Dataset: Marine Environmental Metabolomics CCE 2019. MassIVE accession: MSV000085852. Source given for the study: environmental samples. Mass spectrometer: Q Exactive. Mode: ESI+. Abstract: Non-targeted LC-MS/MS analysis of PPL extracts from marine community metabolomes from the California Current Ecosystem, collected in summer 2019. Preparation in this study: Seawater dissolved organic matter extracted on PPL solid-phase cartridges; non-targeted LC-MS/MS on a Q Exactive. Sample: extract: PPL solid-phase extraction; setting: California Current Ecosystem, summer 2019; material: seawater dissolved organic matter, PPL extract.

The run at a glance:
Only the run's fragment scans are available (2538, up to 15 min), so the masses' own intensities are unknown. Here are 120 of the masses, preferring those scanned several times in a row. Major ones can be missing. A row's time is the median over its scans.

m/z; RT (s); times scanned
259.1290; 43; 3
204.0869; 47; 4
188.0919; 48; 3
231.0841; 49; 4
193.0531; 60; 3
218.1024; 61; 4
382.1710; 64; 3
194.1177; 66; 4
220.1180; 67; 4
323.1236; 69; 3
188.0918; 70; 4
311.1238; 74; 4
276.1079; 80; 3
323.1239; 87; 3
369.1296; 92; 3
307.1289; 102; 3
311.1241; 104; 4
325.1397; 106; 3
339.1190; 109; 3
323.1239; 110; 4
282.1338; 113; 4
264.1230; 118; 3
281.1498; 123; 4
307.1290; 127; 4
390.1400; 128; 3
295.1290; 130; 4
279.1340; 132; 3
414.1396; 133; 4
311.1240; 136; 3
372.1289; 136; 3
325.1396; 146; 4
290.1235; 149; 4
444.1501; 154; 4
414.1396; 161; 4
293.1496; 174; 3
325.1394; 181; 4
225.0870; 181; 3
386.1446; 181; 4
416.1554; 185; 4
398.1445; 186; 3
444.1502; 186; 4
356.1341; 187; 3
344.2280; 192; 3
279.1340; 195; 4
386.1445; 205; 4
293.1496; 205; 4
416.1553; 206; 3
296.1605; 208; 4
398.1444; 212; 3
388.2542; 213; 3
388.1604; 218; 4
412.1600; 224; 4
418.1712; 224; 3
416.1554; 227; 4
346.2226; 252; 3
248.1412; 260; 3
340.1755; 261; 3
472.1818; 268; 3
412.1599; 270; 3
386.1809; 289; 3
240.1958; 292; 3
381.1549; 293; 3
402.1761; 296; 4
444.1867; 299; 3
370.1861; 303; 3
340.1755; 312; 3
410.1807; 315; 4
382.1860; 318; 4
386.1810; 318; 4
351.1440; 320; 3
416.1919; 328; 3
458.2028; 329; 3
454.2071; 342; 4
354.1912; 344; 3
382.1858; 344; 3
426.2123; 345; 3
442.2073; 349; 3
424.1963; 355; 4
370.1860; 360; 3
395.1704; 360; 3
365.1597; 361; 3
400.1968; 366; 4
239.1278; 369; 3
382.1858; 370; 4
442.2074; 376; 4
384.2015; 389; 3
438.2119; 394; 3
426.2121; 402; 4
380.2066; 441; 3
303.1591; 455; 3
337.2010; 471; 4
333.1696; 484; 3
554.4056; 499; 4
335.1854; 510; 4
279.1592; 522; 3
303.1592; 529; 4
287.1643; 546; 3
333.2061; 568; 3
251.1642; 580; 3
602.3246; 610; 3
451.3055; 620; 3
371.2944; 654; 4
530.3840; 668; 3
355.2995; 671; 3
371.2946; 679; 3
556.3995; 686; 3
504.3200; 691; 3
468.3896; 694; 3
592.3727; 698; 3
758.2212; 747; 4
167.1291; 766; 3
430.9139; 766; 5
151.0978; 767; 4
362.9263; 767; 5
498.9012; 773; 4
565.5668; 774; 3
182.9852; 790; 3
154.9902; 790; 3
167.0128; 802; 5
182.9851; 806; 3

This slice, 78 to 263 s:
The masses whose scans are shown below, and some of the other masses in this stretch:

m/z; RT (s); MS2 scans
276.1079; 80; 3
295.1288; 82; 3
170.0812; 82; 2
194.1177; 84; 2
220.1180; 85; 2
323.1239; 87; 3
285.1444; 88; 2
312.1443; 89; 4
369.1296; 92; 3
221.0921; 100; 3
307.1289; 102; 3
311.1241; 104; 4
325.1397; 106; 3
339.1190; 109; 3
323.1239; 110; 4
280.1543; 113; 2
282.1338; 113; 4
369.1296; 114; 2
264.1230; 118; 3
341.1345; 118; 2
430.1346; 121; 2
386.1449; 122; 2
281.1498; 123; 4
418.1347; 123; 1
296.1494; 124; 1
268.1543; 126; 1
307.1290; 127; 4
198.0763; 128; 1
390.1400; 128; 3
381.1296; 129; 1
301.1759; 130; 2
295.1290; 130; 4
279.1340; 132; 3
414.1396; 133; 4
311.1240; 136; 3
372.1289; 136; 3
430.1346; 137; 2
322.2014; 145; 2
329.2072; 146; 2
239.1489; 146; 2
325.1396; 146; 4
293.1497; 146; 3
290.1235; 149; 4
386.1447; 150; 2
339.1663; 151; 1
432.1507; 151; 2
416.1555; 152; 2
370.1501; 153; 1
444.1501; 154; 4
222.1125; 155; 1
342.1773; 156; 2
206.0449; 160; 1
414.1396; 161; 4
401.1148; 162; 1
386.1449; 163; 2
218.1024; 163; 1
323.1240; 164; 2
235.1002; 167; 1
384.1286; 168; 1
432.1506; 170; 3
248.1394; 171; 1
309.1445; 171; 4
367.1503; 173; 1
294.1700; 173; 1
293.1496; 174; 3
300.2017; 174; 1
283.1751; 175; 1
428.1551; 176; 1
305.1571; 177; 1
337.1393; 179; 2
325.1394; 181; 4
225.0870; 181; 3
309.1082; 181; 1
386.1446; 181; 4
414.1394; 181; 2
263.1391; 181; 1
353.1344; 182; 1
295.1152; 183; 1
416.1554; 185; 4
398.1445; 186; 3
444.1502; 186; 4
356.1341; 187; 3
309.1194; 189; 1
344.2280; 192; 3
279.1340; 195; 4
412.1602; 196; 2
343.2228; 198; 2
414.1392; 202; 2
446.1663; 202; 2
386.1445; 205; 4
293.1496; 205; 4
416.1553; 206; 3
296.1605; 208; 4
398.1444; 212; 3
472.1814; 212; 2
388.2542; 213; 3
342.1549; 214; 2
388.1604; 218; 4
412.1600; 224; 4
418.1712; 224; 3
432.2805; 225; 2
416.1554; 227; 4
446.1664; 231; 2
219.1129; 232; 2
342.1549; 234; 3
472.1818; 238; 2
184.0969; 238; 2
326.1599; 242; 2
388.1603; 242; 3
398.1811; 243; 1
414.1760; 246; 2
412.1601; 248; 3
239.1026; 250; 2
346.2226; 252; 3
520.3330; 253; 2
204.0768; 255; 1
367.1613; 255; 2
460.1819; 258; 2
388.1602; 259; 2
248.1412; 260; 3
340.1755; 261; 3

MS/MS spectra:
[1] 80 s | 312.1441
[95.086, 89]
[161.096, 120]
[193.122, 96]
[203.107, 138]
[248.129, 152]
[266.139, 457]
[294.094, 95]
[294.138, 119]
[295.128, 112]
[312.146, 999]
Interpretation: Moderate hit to 3-Pyrrolidineacetic acid, 2-carboxy-4-[(1Z,3E,5R)-5-carboxy-1-methyl-1,3-hexadien-1-yl]-, (2S,3S,4S)-, CC(=CC=CC(C)C(=O)O)C1CNC(C(=O)O)C1CC(=O)O; C15H21NO6 as [M+H]+. The formula is firmer than the structure.
Annotated peaks:
  m/z 95.086 C7H11+
  m/z 161.096 C11H13O+
  m/z 193.122 C12H17O2+
  m/z 203.107 C13H15O2+
  m/z 248.129 C14H18NO3+
  m/z 266.139 C14H20NO4+
  m/z 312.146 C15H22NO6+ precursor

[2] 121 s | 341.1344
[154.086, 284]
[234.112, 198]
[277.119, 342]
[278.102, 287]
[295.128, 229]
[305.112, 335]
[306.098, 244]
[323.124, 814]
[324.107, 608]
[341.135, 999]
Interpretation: C15H21N2O7+; most likely C15H20N2O7 as [M+H]+. No structure assigned. Estimated probability 0.72.
Annotated peaks:
  m/z 154.086 C8H12NO2+
  m/z 277.119 C14H17N2O4+
  m/z 278.102 C14H16NO5+
  m/z 306.098 C15H16NO6+
  m/z 323.124 C15H19N2O6+
  m/z 341.135 C15H21N2O7+ precursor

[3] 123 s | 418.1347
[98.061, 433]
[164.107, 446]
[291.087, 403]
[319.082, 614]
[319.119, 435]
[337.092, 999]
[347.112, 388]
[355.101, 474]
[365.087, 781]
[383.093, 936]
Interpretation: Tentative composition C17H24NO11+. Estimated probability 0.85.
Annotated peaks:
  m/z 164.107 C10H14NO+
  m/z 291.087 C15H15O6+
  m/z 319.082 C16H15O7+
  m/z 337.092 C16H17O8+
  m/z 365.087 C17H17O9+

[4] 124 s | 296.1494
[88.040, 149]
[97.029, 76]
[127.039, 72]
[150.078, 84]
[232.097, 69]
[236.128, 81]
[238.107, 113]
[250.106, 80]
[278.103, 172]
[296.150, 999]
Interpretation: The ion is C15H22NO5+. Estimated probability 0.99.
Annotated peaks:
  m/z 88.040 C3H6NO2+
  m/z 97.029 C5H5O2+
  m/z 127.039 C6H7O3+
  m/z 232.097 C13H14NO3+
  m/z 236.128 C13H18NO3+
  m/z 238.107 C12H16NO4+
  m/z 296.150 C15H22NO5+ precursor

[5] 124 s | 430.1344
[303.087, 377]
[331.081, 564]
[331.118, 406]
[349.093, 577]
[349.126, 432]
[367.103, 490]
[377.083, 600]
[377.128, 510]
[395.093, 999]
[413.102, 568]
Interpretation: C18H24NO11+; most likely C18H20O11 as [M+NH4]+. No structure assigned. Estimated probability 0.95.
Annotated peaks:
  m/z 303.087 C16H15O6+
  m/z 331.081 C17H15O7+
  m/z 349.093 C17H17O8+
  m/z 367.103 C17H19O9+

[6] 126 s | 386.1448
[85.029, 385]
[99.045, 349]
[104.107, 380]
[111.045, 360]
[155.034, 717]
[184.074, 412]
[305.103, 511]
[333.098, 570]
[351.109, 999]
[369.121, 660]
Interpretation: Neutral losses: H2O + NH3 to 351.109. By mass alone: 111.045 C6H7O2+, 104.107 C5H14NO+, 99.045 C5H7O2+. Often a marker: 104.107 (choline); isomers are possible. No formula scored well. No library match.

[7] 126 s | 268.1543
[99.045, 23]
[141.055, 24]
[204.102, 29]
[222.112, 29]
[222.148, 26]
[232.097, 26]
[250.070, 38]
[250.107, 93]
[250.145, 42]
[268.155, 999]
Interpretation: The ion is C14H22NO4+. Estimated probability 0.94.
Annotated peaks:
  m/z 99.045 C5H7O2+
  m/z 141.055 C7H9O3+
  m/z 204.102 C12H14NO2+
  m/z 222.112 C12H16NO3+
  m/z 222.148 C13H20NO2+
  m/z 250.145 C14H20NO3+
  m/z 268.155 C14H22NO4+ precursor

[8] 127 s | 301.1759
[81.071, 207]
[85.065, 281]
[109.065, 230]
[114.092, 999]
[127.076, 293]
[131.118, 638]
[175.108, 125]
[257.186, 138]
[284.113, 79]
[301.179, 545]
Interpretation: Neutral losses: CO2 to 257.186. Formula candidates: C14H25N2O5+, score 0.87. The first would be C14H24N2O5 as [M+H]+. If C14H25N2O5+: assigned ions: 257.186 C13H25N2O3+, 175.108 C7H15N2O3+, 131.118 C6H15N2O+, 127.076 C7H11O2+, 114.092 C6H12NO+, 109.065 C7H9O+, 85.065 C5H9O+, 81.071 C6H9+. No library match.

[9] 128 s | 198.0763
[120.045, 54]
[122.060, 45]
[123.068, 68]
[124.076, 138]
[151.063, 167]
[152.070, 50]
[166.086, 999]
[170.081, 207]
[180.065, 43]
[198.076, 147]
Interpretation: The ion is C9H12NO4+.

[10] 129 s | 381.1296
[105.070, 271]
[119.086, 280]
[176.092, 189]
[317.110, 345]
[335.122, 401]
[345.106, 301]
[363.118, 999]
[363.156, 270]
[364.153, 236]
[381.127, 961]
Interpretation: By mass alone: 119.086 C9H11+, 105.070 C8H9+. No formula scored well. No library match.

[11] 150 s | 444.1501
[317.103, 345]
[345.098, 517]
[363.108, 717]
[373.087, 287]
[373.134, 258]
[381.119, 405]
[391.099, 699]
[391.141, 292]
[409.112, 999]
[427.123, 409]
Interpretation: C19H26NO11+; most likely C19H22O11 as [M+NH4]+. No structure assigned. Estimated probability 0.98.
Annotated peaks:
  m/z 317.103 C17H17O6+
  m/z 345.098 C18H17O7+
  m/z 363.108 C18H19O8+
  m/z 381.119 C18H21O9+

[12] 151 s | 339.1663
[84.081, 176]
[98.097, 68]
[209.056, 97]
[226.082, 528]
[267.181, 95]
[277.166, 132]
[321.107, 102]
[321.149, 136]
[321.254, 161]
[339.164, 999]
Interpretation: By mass alone: 98.097 C6H12N+, 84.081 C5H10N+. Often a marker: 84.081 (lysine or pipecolate immonium); isomers are possible. No formula scored well. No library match.

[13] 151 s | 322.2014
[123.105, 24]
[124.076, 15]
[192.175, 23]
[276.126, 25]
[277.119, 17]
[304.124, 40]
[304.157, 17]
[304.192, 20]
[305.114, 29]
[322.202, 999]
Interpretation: Tentative composition C18H28NO4+.

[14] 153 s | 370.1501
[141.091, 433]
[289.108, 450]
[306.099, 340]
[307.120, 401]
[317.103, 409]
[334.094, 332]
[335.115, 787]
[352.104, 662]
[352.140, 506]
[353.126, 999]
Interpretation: Neutral losses: H2O to 352.140. By mass alone: 141.091 C8H13O2+. No formula scored well. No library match.

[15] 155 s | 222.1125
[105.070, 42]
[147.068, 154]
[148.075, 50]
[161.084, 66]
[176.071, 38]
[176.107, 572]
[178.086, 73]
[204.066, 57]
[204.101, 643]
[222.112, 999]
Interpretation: C12H16NO3+; most likely C12H15NO3 as [M+H]+. No structure assigned. Estimated probability 0.90.
Annotated peaks:
  m/z 105.070 C8H9+
  m/z 147.068 C9H9NO+•
  m/z 148.075 C9H10NO+
  m/z 161.084 C10H11NO+•
  m/z 176.071 C10H10NO2+
  m/z 176.107 C11H14NO+
  m/z 178.086 C10H12NO2+
  m/z 222.112 C12H16NO3+ precursor

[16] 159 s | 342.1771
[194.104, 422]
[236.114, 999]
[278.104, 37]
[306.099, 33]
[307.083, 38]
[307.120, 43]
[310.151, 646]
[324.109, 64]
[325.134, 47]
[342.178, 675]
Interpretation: Neutral losses: CH4O to 310.151. No formula scored well. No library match.

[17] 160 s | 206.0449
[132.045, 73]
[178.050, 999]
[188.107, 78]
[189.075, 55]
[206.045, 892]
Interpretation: Tentatively xanthurenic acid, O=C(O)c1cc(O)c2cccc(O)c2n1 (C10H7NO4, [M+H]+). Estimated probability 0.58.
Annotated peaks:
  m/z 132.045 C8H6NO+
  m/z 178.050 C9H8NO3+
  m/z 206.045 C10H8NO4+ precursor
Chance of each structure for C10H7NO4 [M+H]+:
  xanthurenic acid, O=C(O)c1cc(O)c2cccc(O)c2n1: 0.58
  6-hydroxykynurenic acid, O=C(O)c1cc(=O)c2cc(O)ccc2[nH]1: 0.05
  none of these: 0.37

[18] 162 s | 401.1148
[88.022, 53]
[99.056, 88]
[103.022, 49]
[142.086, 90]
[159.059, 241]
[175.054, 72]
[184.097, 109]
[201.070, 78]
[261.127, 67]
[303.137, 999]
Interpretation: Tentatively S-acetylphosphopantotheine, CC(=O)SCCNC(=O)CCNC(=O)C(O)C(C)(C)COP(=O)(O)O (C13H25N2O8PS, [M+H]+). Estimated probability 0.70.
Annotated peaks:
  m/z 88.022 C3H6NS+
  m/z 99.056 C4H7N2O+
  m/z 103.022 C4H7OS+
  m/z 142.086 C7H12NO2+
  m/z 159.059 C6H11N2OS+
  m/z 175.054 C6H11N2O2S+
  m/z 184.097 C9H14NO3+
  m/z 201.070 C8H13N2O2S+
  m/z 261.127 C11H21N2O3S+
  m/z 303.137 C13H23N2O4S+
Chance of each structure for C13H25N2O8PS [M+H]+:
  S-acetylphosphopantotheine, CC(=O)SCCNC(=O)CCNC(=O)C(O)C(C)(C)COP(=O)(O)O: 0.70
  none of these: 0.30

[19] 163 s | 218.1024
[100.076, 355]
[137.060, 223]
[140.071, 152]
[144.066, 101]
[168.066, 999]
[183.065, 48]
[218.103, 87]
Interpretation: C9H16NO5+; most likely C9H15NO5 as [M+H]+. No structure assigned. Estimated probability 0.86.
Annotated peaks:
  m/z 100.076 C5H10NO+
  m/z 137.060 C8H9O2+
  m/z 140.071 C7H10NO2+
  m/z 144.066 C6H10NO3+
  m/z 168.066 C8H10NO3+
  m/z 183.065 C9H11O4+
  m/z 218.103 C9H16NO5+ precursor

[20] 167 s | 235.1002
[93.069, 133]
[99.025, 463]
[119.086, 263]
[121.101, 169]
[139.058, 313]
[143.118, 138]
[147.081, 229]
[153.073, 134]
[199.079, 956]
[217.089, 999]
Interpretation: C10H19O4S+; most likely C10H18O4S as [M+H]+. No structure assigned. Estimated probability 0.84.
Annotated peaks:
  m/z 93.069 C7H9+
  m/z 119.086 C9H11+
  m/z 139.058 C8H11S+
  m/z 147.081 C10H11O+
  m/z 153.073 C9H13S+
  m/z 199.079 C10H15O2S+
  m/z 217.089 C10H17O3S+

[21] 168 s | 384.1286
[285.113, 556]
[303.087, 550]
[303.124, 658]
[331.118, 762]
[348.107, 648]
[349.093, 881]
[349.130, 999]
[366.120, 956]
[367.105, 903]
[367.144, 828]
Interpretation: Tentative composition C17H22NO9+.

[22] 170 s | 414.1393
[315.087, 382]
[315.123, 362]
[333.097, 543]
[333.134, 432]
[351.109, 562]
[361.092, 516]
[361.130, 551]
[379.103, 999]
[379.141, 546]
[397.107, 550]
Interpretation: C18H24NO10+; most likely C18H20O10 as [M+NH4]+. No structure assigned. Estimated probability 0.90.
Annotated peaks:
  m/z 315.087 C17H15O6+
  m/z 333.097 C17H17O7+
  m/z 351.109 C17H19O8+
  m/z 361.092 C18H17O8+
  m/z 379.103 C18H19O9+

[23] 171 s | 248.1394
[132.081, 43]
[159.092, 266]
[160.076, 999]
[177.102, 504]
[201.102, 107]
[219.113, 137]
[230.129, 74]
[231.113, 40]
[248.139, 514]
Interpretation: Tentatively 3-amino-N-[2-(5-hydroxy-1H-indol-3-yl)ethyl]propanamide, NCCC(=O)NCCc1c[nH]c2ccc(O)cc12 (C13H17N3O2, [M+H]+). Estimated probability 0.69.
Annotated peaks:
  m/z 132.081 C9H10N+
  m/z 159.092 C10H11N2+
  m/z 160.076 C10H10NO+
  m/z 177.102 C10H13N2O+
  m/z 201.102 C12H13N2O+
  m/z 219.113 C12H15N2O2+
  m/z 230.129 C13H16N3O+
  m/z 231.113 C13H15N2O2+
  m/z 248.139 C13H18N3O2+ precursor
Chance of each structure for C13H17N3O2 [M+H]+:
  3-amino-N-[2-(5-hydroxy-1H-indol-3-yl)ethyl]propanamide, NCCC(=O)NCCc1c[nH]c2ccc(O)cc12: 0.69
  none of these: 0.31

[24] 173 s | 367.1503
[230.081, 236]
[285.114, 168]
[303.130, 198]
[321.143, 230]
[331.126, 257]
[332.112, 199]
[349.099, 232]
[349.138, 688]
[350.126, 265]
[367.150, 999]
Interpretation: C17H23N2O7+; most likely C17H22N2O7 as [M+H]+. No structure assigned.

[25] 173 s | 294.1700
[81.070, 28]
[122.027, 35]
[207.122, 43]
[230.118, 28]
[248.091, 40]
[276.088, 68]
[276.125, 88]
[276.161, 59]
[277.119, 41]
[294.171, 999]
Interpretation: Tentative composition C16H24NO4+.

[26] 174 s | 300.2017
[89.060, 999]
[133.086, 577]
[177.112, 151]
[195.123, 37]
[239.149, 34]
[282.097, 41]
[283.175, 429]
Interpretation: Best structure, with high confidence: Hexaethylene glycol, OCCOCCOCCOCCOCCOCCO (C12H26O7, [M+NH4]+). Estimated probability 0.95.
Annotated peaks:
  m/z 89.060 C4H9O2+ from *CCOCCO
  m/z 283.175 C12H27O7+
Chance of each structure for C12H26O7 [M+NH4]+:
  Hexaethylene glycol, OCCOCCOCCOCCOCCOCCO: 0.95
  none of these: 0.05

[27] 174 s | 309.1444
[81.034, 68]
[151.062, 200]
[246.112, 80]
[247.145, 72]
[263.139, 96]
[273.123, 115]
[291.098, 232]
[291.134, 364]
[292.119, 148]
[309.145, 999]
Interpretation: Tentative composition C15H21N2O5+. A better scan would help confirm this. Estimated probability 0.87.
Annotated peaks:
  m/z 81.034 C5H5O+
  m/z 246.112 C14H16NO3+
  m/z 247.145 C14H19N2O2+
  m/z 263.139 C14H19N2O3+
  m/z 273.123 C15H17N2O3+
  m/z 291.134 C15H19N2O4+
  m/z 292.119 C15H18NO5+
  m/z 309.145 C15H21N2O5+ precursor

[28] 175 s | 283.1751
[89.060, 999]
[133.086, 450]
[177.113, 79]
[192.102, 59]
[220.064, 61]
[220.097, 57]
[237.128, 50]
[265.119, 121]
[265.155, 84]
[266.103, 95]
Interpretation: Elutes with scan 26, and together they fit one molecule, C12H26O7, as [M+NH4]+ there and [M+H]+ here. The ion is then C12H27O7+.
Annotated peaks:
  m/z 89.060 C4H9O2+
  m/z 177.113 C8H17O4+
Chance of each structure for C12H26O7 [M+H]+:
  Hexaethylene glycol, OCCOCCOCCOCCOCCOCCO: 0.11
  none of these: 0.89

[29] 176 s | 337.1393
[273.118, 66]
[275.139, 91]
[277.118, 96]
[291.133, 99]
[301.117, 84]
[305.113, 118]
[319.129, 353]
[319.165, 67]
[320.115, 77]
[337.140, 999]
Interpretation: Tentative composition C16H21N2O6+. Estimated probability 0.90.
Annotated peaks:
  m/z 275.139 C15H19N2O3+
  m/z 277.118 C14H17N2O4+
  m/z 305.113 C15H17N2O5+
  m/z 319.129 C16H19N2O5+
  m/z 337.140 C16H21N2O6+ precursor

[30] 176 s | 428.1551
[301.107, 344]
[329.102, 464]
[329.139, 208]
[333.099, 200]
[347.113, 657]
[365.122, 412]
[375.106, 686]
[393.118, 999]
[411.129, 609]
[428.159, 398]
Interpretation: C19H26NO10+; most likely C19H22O10 as [M+NH4]+. No structure assigned. Estimated probability 0.88.
Annotated peaks:
  m/z 301.107 C17H17O5+
  m/z 329.102 C18H17O6+
  m/z 333.099 C17H17O7+
  m/z 347.113 C18H19O7+
  m/z 393.118 C19H21O9+
  m/z 411.129 C19H23O10+
  m/z 428.159 C19H26NO10+ precursor

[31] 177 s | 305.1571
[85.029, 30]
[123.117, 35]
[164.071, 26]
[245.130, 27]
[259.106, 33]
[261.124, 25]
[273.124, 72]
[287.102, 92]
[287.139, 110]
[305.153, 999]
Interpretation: Elutes with scan 26, and together they fit one molecule, C12H26O7, as [M+NH4]+ there and [M+Na]+ here. Going by this scan only: By mass alone: 123.117 C9H15+, 85.029 C4H5O2+. No formula scored well. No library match.

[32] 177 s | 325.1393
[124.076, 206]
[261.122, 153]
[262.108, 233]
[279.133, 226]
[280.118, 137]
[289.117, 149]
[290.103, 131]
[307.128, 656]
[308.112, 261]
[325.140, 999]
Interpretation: The ion is C15H21N2O6+. Estimated probability 0.99.
Annotated peaks:
  m/z 124.076 C7H10NO+
  m/z 262.108 C14H16NO4+
  m/z 280.118 C14H18NO5+
  m/z 290.103 C15H16NO5+
  m/z 325.140 C15H21N2O6+ precursor

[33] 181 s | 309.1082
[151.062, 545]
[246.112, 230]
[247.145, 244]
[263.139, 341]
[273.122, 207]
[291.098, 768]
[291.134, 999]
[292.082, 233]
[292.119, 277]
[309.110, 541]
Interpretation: Tentative composition C14H17N2O6+.

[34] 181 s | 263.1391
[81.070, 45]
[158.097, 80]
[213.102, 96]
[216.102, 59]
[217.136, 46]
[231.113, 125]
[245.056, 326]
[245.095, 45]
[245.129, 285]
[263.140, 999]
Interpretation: The ion is C14H19N2O3+. Estimated probability 0.99.
Annotated peaks:
  m/z 81.070 C6H9+
  m/z 158.097 C11H12N+
  m/z 213.102 C13H13N2O+
  m/z 216.102 C13H14NO2+
  m/z 231.113 C13H15N2O2+
  m/z 245.129 C14H17N2O2+
  m/z 263.140 C14H19N2O3+ precursor

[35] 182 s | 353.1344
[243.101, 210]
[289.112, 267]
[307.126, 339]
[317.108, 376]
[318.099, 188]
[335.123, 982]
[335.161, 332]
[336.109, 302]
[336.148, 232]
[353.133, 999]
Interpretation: Tentative composition C16H21N2O7+.

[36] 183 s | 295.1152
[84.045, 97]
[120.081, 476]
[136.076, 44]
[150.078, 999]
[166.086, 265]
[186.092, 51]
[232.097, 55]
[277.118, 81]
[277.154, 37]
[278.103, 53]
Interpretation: By mass alone: 150.078 C6H8N5+, 120.081 C8H10N+, 84.045 C4H6NO+. Often a marker: 120.081 (phenylalanine immonium); isomers are possible. Formula candidates: C11H15N6O4+, score 0.34. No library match.

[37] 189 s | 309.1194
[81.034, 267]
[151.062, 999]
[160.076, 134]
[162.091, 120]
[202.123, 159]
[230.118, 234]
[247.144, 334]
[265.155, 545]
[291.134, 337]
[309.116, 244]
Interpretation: Probably not a sample metabolite as such: calcium adduct ion, CaC9H23N3O6+. Estimated probability 0.54.

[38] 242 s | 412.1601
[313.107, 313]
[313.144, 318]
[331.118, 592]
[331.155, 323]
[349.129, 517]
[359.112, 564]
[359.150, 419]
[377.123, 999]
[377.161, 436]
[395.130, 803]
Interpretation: The ion is C19H26NO9+. Estimated probability 0.99.
Annotated peaks:
  m/z 313.107 C18H17O5+
  m/z 331.118 C18H19O6+
  m/z 349.129 C18H21O7+
  m/z 359.112 C19H19O7+
  m/z 377.123 C19H21O8+

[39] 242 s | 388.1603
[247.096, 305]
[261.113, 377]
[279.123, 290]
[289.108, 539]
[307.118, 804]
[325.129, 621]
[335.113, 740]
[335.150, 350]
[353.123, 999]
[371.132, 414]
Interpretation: C17H26NO9+; most likely C17H22O9 as [M+NH4]+. No structure assigned. Estimated probability 0.98.
Annotated peaks:
  m/z 247.096 C14H15O4+
  m/z 261.113 C15H17O4+
  m/z 279.123 C15H19O5+
  m/z 289.108 C16H17O5+
  m/z 307.118 C16H19O6+
  m/z 325.129 C16H21O7+
  m/z 335.113 C17H19O7+
  m/z 353.123 C17H21O8+

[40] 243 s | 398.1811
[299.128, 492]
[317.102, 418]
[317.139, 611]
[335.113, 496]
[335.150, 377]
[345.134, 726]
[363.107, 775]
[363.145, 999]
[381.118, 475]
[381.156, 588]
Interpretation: C19H28NO8+; most likely C19H24O8 as [M+NH4]+. No structure assigned. Estimated probability 0.99.
Annotated peaks:
  m/z 299.128 C18H19O4+
  m/z 317.102 C17H17O6+
  m/z 317.139 C18H21O5+
  m/z 335.113 C17H19O7+
  m/z 335.150 C18H23O6+
  m/z 345.134 C19H21O6+
  m/z 363.145 C19H23O7+
  m/z 381.156 C19H25O8+

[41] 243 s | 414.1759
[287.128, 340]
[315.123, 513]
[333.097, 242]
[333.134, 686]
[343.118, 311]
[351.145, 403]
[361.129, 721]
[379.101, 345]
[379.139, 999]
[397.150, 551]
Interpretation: C19H28NO9+; most likely C19H24O9 as [M+NH4]+. No structure assigned. Estimated probability 0.97.
Annotated peaks:
  m/z 287.128 C17H19O4+
  m/z 315.123 C18H19O5+
  m/z 333.097 C17H17O7+
  m/z 333.134 C18H21O6+
  m/z 343.118 C19H19O6+
  m/z 351.145 C18H23O7+
  m/z 361.129 C19H21O7+
  m/z 379.139 C19H23O8+
  m/z 397.150 C19H25O9+

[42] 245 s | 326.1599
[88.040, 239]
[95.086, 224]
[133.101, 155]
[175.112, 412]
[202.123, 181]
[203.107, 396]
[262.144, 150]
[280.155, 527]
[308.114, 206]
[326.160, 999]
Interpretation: C16H24NO6+; most likely C16H23NO6 as [M+H]+. No structure assigned. Estimated probability 0.89.
Annotated peaks:
  m/z 88.040 C3H6NO2+
  m/z 95.086 C7H11+
  m/z 175.112 C12H15O+
  m/z 202.123 C13H16NO+
  m/z 203.107 C13H15O2+
  m/z 262.144 C15H20NO3+
  m/z 280.155 C15H22NO4+
  m/z 326.160 C16H24NO6+ precursor

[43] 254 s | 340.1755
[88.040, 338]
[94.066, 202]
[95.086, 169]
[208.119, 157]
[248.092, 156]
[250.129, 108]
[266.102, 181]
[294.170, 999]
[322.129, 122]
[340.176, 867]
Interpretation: C17H26NO6+; most likely C17H25NO6 as [M+H]+. No structure assigned. Estimated probability 0.83.
Annotated peaks:
  m/z 88.040 C3H6NO2+
  m/z 94.066 C6H8N+
  m/z 95.086 C7H11+
  m/z 208.119 C8H18NO5+
  m/z 250.129 C10H20NO6+
  m/z 266.102 C13H16NO5+
  m/z 294.170 C16H24NO4+
  m/z 340.176 C17H26NO6+ precursor

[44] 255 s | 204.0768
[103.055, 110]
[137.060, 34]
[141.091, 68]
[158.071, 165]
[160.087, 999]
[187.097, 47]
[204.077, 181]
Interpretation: C10H10N3O2+; most likely C10H9N3O2 as [M+H]+. No structure assigned. Estimated probability 0.87.
Annotated peaks:
  m/z 103.055 C8H7+
  m/z 158.071 C9H8N3+
  m/z 160.087 C9H10N3+
  m/z 204.077 C10H10N3O2+ precursor

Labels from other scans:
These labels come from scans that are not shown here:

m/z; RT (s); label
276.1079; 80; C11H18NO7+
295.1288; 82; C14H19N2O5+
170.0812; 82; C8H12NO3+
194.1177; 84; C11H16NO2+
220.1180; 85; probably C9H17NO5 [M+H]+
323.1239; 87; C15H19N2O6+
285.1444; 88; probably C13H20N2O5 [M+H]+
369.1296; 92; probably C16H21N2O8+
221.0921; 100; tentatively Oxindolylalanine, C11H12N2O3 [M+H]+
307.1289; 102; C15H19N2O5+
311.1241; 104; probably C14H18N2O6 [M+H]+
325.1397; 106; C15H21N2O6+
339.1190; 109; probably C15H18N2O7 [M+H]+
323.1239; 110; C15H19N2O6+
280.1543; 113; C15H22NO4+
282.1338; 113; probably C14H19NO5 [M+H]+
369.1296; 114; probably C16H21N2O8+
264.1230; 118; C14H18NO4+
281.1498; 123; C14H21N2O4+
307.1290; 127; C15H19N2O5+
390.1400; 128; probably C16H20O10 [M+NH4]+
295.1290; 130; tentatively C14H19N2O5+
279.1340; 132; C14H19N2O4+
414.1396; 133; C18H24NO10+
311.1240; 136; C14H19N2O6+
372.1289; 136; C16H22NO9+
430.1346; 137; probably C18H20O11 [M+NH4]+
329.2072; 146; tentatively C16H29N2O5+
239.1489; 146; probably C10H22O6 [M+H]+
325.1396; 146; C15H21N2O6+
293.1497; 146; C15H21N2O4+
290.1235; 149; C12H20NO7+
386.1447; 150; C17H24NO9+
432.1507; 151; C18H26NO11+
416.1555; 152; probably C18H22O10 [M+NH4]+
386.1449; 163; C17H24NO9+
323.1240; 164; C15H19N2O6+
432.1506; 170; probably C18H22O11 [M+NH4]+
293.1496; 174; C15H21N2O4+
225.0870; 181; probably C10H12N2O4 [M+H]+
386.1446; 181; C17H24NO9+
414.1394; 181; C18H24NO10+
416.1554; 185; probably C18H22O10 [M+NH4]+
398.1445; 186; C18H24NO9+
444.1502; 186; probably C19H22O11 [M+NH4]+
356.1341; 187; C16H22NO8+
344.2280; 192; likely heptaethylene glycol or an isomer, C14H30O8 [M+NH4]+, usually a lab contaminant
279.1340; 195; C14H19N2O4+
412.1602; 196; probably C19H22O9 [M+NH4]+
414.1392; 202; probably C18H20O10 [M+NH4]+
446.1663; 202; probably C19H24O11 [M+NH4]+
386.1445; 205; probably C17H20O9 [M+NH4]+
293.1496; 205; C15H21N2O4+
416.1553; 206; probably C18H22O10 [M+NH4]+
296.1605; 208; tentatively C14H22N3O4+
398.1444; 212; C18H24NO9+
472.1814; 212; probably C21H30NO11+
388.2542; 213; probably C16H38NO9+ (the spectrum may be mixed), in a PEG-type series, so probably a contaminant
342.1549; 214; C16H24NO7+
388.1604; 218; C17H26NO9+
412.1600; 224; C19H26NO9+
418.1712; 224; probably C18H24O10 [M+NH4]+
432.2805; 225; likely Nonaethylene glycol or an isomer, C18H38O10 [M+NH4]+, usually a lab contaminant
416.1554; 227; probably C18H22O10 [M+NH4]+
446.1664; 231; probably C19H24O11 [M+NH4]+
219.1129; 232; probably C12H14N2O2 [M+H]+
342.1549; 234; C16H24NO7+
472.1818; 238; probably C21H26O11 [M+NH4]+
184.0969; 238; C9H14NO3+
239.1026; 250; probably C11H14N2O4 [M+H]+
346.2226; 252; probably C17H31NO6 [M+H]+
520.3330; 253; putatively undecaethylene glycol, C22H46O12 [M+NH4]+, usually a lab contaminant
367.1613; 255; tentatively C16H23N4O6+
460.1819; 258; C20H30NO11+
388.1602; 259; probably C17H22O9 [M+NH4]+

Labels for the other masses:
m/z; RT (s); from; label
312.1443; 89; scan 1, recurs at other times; tentatively 3-Pyrrolidineacetic acid, 2-carboxy-4-[(1Z,3E,5R)-5-carboxy-1-methyl-1,3-hexadien-1-yl]-, (2S,3S,4S)- or an isomer, C15H21NO6 [M+H]+ (perhaps background, or a peak's tail)
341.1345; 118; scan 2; probably C15H20N2O7 [M+H]+
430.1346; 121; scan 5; probably C18H20O11 [M+NH4]+
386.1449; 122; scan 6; unlabelled
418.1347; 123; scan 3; tentatively C17H24NO11+
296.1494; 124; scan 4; C15H22NO5+
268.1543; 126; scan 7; C14H22NO4+
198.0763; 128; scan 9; probably C9H12NO4+
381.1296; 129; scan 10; unlabelled
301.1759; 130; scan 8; unlabelled
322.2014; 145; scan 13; tentatively C18H28NO4+
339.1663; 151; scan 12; unlabelled
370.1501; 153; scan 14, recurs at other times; unlabelled (perhaps background, or a peak's tail)
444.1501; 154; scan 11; probably C19H22O11 [M+NH4]+
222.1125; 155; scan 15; probably C12H15NO3 [M+H]+
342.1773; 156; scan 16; unlabelled
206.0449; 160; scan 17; tentatively xanthurenic acid, C10H7NO4 [M+H]+
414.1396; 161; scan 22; probably C18H20O10 [M+NH4]+
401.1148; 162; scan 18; tentatively S-acetylphosphopantotheine, C13H25N2O8PS [M+H]+
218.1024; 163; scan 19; probably C9H15NO5 [M+H]+
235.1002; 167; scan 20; probably C10H18O4S [M+H]+
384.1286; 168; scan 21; tentatively C17H22NO9+
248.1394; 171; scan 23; tentatively 3-amino-N-[2-(5-hydroxy-1H-indol-3-yl)ethyl]propanamide, C13H17N3O2 [M+H]+
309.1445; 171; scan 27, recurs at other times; tentatively C15H21N2O5+ (perhaps background, or a peak's tail)
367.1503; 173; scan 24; probably C17H22N2O7 [M+H]+
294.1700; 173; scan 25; tentatively C16H24NO4+
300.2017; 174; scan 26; Hexaethylene glycol, C12H26O7 [M+NH4]+, usually a lab contaminant
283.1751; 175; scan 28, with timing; probably [M+H]+ of the molecule that gives 300.2017 (Hexaethylene glycol), usually a lab contaminant
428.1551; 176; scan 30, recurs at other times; probably C19H22O10 [M+NH4]+ (perhaps background, or a peak's tail)
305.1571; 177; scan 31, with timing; probably [M+Na]+ of the molecule that gives 300.2017 (Hexaethylene glycol), usually a lab contaminant
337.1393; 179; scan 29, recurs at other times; tentatively C16H21N2O6+ (perhaps background, or a peak's tail)
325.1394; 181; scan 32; C15H21N2O6+
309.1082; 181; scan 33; tentatively C14H17N2O6+
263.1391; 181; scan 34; C14H19N2O3+
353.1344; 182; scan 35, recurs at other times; tentatively C16H21N2O7+ (perhaps background, or a peak's tail)
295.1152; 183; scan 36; unlabelled
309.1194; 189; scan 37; probably a calcium adduct ion
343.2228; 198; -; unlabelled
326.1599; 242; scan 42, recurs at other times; probably C16H23NO6 [M+H]+ (perhaps background, or a peak's tail)
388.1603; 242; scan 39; probably C17H22O9 [M+NH4]+
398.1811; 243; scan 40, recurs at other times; probably C19H24O8 [M+NH4]+ (perhaps background, or a peak's tail)
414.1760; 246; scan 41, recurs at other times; probably C19H24O9 [M+NH4]+ (perhaps background, or a peak's tail)
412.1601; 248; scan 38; C19H26NO9+
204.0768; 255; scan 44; probably C10H9N3O2 [M+H]+
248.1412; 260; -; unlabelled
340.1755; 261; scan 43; probably C17H25NO6 [M+H]+

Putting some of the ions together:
- At 174 s, 3 masses probably come from one molecule, Hexaethylene glycol (C12H26O7), usually a lab contaminant: 300.2017 [M+NH4]+, 283.1751 [M+H]+ and 305.1571 [M+Na]+.